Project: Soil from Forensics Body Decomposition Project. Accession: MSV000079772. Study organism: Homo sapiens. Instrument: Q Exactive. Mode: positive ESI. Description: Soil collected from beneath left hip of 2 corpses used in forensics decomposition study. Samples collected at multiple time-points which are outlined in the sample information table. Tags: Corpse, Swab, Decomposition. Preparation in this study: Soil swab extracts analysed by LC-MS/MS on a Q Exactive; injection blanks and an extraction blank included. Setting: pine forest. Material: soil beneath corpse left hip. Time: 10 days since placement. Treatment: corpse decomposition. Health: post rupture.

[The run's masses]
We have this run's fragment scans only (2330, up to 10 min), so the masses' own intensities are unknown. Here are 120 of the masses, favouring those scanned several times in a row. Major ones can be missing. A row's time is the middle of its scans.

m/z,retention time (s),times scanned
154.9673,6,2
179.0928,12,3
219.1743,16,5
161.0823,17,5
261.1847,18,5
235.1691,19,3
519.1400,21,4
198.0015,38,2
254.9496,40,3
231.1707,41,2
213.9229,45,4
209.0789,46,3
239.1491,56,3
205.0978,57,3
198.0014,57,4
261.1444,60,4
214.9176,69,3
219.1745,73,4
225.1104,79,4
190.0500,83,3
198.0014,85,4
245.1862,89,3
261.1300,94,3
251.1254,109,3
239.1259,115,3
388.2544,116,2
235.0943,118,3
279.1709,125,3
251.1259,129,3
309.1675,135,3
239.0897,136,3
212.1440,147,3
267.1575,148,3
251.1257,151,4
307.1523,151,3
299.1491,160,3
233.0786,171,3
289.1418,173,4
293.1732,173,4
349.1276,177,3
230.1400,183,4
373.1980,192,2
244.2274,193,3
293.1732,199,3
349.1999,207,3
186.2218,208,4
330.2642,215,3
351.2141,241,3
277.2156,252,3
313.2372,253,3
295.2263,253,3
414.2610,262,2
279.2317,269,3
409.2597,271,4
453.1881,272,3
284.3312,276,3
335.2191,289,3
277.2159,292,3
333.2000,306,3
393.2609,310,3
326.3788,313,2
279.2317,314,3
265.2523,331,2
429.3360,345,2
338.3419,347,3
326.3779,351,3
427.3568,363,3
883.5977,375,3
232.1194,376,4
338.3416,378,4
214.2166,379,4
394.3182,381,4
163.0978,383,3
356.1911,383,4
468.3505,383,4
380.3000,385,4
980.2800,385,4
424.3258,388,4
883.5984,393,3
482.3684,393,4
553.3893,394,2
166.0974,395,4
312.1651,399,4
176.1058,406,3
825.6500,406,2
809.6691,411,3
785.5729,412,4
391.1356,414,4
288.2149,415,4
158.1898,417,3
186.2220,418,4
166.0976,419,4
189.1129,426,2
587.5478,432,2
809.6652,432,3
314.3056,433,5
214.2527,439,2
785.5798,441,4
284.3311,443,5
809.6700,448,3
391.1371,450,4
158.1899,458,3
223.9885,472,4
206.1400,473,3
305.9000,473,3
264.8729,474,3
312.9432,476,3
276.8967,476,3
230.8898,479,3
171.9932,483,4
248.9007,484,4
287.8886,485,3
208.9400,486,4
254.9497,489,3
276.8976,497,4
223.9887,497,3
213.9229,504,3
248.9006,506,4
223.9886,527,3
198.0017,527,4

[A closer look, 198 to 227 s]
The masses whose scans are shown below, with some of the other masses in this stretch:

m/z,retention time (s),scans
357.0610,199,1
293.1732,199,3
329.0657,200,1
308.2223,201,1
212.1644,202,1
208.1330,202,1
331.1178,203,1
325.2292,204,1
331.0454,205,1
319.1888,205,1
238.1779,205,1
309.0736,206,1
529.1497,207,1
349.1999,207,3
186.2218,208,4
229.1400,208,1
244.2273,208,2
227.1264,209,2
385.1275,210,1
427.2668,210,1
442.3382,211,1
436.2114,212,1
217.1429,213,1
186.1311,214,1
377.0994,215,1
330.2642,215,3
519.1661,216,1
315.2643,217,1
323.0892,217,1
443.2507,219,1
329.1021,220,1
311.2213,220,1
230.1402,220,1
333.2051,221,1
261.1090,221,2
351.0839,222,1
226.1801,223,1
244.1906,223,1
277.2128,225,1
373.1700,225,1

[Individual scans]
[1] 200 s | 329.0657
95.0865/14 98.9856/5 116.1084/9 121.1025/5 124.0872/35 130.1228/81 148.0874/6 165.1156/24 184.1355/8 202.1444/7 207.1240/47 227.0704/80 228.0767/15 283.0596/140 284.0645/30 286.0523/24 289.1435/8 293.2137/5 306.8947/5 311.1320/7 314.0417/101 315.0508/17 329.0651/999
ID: Ion formula probably C17H13O7+. (p = 0.84).
Peak assignments: m/z 329.0651 precursor; m/z 315.0508 C16H11O7+ (CH2 lost); m/z 314.0417 C16H10O7+•; m/z 283.0596 C16H11O5+ (CH2O2 lost); m/z 227.0704 C14H11O3+

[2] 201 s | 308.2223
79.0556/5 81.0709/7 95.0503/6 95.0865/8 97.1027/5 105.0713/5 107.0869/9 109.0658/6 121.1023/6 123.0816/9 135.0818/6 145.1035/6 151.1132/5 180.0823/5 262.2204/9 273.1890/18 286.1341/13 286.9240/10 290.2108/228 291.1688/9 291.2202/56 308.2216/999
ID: Ion C18H30NO3+, likely [M+H]+ of C18H29NO3; structure open. (p = 0.95).
Peak assignments: m/z 308.2216 precursor; m/z 291.2202 C18H29NO2+•; m/z 290.2108 C18H28NO2+ (H2O lost)
Structure candidates for C18H29NO3 [M+H]+, most likely first: 1-hydroxy-12-(5-hydroxy-6-methylpyridin-2-yl)dodecan-6-one, Cc1nc(CCCCCCC(=O)CCCCCO)ccc1O 0.06; 12-(4-hydroxyanilino)dodecanoic acid, O=C(O)CCCCCCCCCCCNc1ccc(O)cc1 0.04; O=C(O)CC1(CN2CC3(CCCCC3)CC2=O)CCCCC1 0.03; none of these 0.87

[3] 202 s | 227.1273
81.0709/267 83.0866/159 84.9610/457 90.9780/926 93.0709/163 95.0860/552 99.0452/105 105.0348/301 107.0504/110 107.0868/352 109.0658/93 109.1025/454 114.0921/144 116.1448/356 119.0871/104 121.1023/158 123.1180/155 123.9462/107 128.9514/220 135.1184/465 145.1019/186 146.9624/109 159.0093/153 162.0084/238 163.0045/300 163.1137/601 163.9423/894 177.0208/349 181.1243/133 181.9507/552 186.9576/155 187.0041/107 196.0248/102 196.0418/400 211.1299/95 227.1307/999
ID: Precursor loses C5H8O4 to 95.0860. Fragments with one fitting formula: 123.1180 C9H15+, 121.1023 C9H13+, 109.0658 C7H9O+, 99.0452 C5H7O2+, 95.0860 C7H11+, 93.0709 C7H9+, 83.0866 C6H11+, 81.0709 C6H9+.

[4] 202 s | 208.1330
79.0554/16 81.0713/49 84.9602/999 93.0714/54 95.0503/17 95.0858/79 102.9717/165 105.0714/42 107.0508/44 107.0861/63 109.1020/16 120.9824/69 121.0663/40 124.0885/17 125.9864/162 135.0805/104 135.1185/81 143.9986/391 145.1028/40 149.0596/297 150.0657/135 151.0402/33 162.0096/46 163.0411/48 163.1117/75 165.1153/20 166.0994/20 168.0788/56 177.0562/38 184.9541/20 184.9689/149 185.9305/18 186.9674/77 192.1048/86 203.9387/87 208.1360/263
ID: Ion formula probably C12H18NO2+. Some main peaks are unassigned, so the spectrum may be mixed.

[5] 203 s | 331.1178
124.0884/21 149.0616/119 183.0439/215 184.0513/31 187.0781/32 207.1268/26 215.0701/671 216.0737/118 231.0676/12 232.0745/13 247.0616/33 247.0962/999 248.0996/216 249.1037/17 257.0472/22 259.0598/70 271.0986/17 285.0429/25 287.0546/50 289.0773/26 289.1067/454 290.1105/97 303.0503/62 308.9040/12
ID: Tentatively Diapocynin, COc1cc(C(C)=O)cc(-c2cc(C(C)=O)cc(OC)c2O)c1O (C18H18O6, [M+H]+). (p = 0.52).
Peak assignments: m/z 289.1067 C16H17O5+ (C2H2O lost); m/z 287.0546 C15H11O6+ (C3H8 lost); m/z 259.0598 C14H11O5+ (C4H8O lost); m/z 247.0962 C14H15O4+ (C4H4O2 lost); m/z 215.0701 C13H11O3+; m/z 183.0439 C12H7O2+
Structure candidates for C18H18O6 [M+H]+, most likely first: Diapocynin, COc1cc(C(C)=O)cc(-c2cc(C(C)=O)cc(OC)c2O)c1O 0.52; [4-(4-acetyloxy-3-methoxyphenyl)-2-methoxyphenyl] acetate, COc1cc(-c2ccc(OC(C)=O)c(OC)c2)ccc1OC(C)=O 0.17; none of these 0.31

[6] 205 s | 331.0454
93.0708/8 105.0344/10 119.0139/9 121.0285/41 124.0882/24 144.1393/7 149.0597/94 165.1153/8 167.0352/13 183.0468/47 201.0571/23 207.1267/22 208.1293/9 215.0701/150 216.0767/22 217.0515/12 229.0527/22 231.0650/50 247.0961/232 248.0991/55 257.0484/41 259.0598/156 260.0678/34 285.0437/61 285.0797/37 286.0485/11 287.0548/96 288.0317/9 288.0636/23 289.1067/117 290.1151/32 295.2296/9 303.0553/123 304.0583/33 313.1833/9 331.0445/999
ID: Ion C16H11O8+, likely [M+H]+ of C16H10O8; structure open.

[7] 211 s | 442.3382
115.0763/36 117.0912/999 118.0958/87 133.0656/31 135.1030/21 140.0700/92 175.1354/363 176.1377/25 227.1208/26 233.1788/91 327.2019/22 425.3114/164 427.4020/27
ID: Ion formula C21H48NO8+; adduct and structure open. (p = 1.00). Likely class: Organooxygen compounds.
Peak assignments: m/z 425.3114 C21H45O8+ (NH3 lost); m/z 175.1354 C12H17N+•; m/z 117.0912 C6H13O2+

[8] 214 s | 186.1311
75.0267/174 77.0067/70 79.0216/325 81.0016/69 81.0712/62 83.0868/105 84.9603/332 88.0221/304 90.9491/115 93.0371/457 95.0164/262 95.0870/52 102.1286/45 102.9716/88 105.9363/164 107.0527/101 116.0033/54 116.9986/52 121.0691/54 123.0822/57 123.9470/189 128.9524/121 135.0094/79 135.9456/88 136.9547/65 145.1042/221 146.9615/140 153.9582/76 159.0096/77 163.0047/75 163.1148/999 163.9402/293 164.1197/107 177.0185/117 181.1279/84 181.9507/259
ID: Ion formula probably C10H20NS+. Some main peaks are unassigned, so the spectrum may be mixed.

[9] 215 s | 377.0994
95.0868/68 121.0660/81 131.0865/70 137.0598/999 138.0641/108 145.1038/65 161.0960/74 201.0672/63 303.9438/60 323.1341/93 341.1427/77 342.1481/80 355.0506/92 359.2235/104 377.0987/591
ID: Ion formula probably C20H18NaO6+. (p = 0.74).
Peak assignments: m/z 377.0987 precursor; m/z 161.0960 C11H13O+; m/z 137.0598 C8H9O2+; m/z 131.0865 C10H11+; m/z 121.0660 C8H9O+; m/z 95.0868 C7H11+

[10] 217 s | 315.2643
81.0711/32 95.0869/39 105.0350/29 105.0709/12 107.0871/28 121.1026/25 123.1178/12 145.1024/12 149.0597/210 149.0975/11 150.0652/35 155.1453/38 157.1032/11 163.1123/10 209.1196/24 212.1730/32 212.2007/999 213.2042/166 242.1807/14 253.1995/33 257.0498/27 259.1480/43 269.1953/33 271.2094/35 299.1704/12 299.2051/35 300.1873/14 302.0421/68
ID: Formula candidates: C17H35N2O3+ 0.17.

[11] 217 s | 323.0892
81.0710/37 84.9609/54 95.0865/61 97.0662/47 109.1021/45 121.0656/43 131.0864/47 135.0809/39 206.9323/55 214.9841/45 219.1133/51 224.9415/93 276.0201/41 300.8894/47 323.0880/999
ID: Ion formula probably C17H16NaO5+. A better scan would help confirm this.

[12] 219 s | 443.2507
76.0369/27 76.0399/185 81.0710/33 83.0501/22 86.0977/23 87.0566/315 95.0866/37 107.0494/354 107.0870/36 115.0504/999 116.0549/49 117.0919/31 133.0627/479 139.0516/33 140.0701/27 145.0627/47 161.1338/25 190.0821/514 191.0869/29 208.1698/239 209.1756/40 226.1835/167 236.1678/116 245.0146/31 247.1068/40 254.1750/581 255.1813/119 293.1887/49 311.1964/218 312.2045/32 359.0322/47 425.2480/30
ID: Fragments with one fitting formula: 115.0504 C4H7N2O2+, 76.0399 C2H6NO2+.

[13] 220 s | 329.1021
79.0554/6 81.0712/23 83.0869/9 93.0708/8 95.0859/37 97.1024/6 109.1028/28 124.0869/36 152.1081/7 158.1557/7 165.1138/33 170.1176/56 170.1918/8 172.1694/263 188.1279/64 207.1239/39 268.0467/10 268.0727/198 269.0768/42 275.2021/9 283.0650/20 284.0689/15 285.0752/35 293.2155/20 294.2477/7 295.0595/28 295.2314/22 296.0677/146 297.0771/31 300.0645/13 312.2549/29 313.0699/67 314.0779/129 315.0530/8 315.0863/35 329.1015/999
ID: Ion C18H17O6+, likely [M+H]+ of C18H16O6; structure open. (p = 0.91).
Peak assignments: m/z 329.1015 precursor; m/z 315.0863 C17H15O6+ (CH2 lost); m/z 314.0779 C17H14O6+•; m/z 313.0699 C17H13O6+ (CH4 lost); m/z 297.0771 C17H13O5+ (CH4O lost); m/z 296.0677 C17H12O5+•; m/z 295.0595 C17H11O5+; m/z 285.0752 C16H13O5+ (C2H4O lost); m/z 268.0727 C16H12O4+•; m/z 95.0859 C7H11+
Structure candidates for C18H16O6 [M+H]+, most likely first: 7-Hydroxy-2',4',5'-trimethoxyisoflavone, COc1cc(OC)c(-c2coc3cc(O)ccc3c2=O)cc1OC 0.08; 2-(3-hydroxy-4-methoxyphenyl)-7,8-dimethoxychromen-4-one, COc1ccc(-c2cc(=O)c3ccc(OC)c(OC)c3o2)cc1O 0.07; 7-Hydroxy-2-(3,4,5-trimethoxyphenyl)-4H-chromen-4-one, COc1cc(-c2cc(=O)c3ccc(O)cc3o2)cc(OC)c1OC 0.04; COc1c(-c2ccc(O)c(C)c2)oc2cc(CO)cc(O)c2c1=O 0.04; none of these 0.77

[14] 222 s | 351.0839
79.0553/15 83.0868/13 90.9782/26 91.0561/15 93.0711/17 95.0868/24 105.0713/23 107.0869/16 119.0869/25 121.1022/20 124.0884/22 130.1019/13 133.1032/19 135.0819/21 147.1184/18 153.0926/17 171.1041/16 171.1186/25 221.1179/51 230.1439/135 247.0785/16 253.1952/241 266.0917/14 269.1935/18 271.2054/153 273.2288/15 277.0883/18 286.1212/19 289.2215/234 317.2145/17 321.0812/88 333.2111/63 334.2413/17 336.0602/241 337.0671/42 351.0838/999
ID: Comes out with scan 13, and the two masses fit one molecule, C18H16O6, as [M+H]+ there and [M+Na]+ here. The ion is then C18H16NaO6+.

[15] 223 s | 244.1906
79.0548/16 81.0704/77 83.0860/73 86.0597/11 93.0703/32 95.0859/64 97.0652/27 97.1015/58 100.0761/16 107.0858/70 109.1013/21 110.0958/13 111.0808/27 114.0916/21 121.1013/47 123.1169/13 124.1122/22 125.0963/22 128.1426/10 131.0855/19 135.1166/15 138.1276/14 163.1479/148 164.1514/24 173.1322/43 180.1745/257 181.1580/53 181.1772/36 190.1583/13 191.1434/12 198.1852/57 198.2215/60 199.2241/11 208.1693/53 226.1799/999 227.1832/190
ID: Ion C13H26NO3+, likely [M+H]+ of C13H25NO3; structure open. (p = 0.97).
Peak assignments: m/z 226.1799 C13H24NO2+ (H2O lost); m/z 208.1693 C13H22NO+ (2 H2O lost); m/z 198.1852 C12H24NO+ (CH2O2 lost); m/z 181.1580 C12H21O+ (CH5NO2 lost); m/z 180.1745 C12H22N+ (CH2O2 + H2O lost); m/z 173.1322 C13H17+; m/z 163.1479 C12H19+; m/z 121.1013 C9H13+; m/z 107.0858 C8H11+; m/z 97.1015 C7H13+; m/z 95.0859 C7H11+; m/z 83.0860 C6H11+; m/z 81.0704 C6H9+
Structure candidates for C13H25NO3 [M+H]+, most likely first: 13-amino-13-oxotridecanoic acid, NC(=O)CCCCCCCCCCCC(=O)O (in silico) 0.21; none of these 0.79

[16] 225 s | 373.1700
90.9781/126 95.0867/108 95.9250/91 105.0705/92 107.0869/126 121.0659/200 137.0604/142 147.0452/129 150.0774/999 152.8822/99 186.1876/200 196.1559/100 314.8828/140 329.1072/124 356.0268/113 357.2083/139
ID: Fragments with one fitting formula: 121.0659 C8H9O+, 105.0705 C8H9+, 95.0867 C7H11+.

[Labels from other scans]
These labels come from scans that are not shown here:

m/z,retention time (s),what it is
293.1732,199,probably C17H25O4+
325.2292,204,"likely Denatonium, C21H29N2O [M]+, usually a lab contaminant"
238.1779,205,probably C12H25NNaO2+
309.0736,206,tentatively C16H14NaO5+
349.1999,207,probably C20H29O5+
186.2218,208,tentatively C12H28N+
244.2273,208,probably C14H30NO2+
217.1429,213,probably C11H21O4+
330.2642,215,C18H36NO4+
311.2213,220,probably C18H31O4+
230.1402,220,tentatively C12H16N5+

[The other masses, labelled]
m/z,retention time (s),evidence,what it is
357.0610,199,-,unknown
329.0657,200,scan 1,tentatively C17H13O7+
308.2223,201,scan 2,probably C18H29NO3 [M+H]+
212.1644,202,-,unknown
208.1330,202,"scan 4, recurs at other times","tentatively C12H18NO2+ (the spectrum may be mixed) (perhaps background, or a peak's tail)"
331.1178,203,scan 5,"tentatively Diapocynin, C18H18O6 [M+H]+"
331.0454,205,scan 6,probably C16H10O8 [M+H]+
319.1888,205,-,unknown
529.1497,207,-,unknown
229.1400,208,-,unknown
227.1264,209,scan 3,unknown
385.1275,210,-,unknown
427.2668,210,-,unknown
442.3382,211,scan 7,C21H48NO8+
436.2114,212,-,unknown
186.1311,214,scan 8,tentatively C10H20NS+ (the spectrum may be mixed)
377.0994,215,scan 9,tentatively C20H18NaO6+
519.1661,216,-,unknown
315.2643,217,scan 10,unknown
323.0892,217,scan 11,tentatively C17H16NaO5+
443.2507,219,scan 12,unknown
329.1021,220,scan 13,probably C18H16O6 [M+H]+
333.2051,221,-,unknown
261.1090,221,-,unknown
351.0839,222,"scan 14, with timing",probably [M+Na]+ of the molecule that gives 329.1021 (C18H16O6)
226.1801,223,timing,probably [M+H-H2O]+ of the molecule that gives 244.1906 (C13H25NO3)
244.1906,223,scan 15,probably C13H25NO3 [M+H]+
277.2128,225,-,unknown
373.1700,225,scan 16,unknown

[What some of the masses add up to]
- At 220 s, 2 masses probably come from one molecule, C18H16O6: 329.1021 [M+H]+ and 351.0839 [M+Na]+.
- At 223 s, 2 masses probably come from one molecule, C13H25NO3: 244.1906 [M+H]+ and 226.1801 [M+H-H2O]+.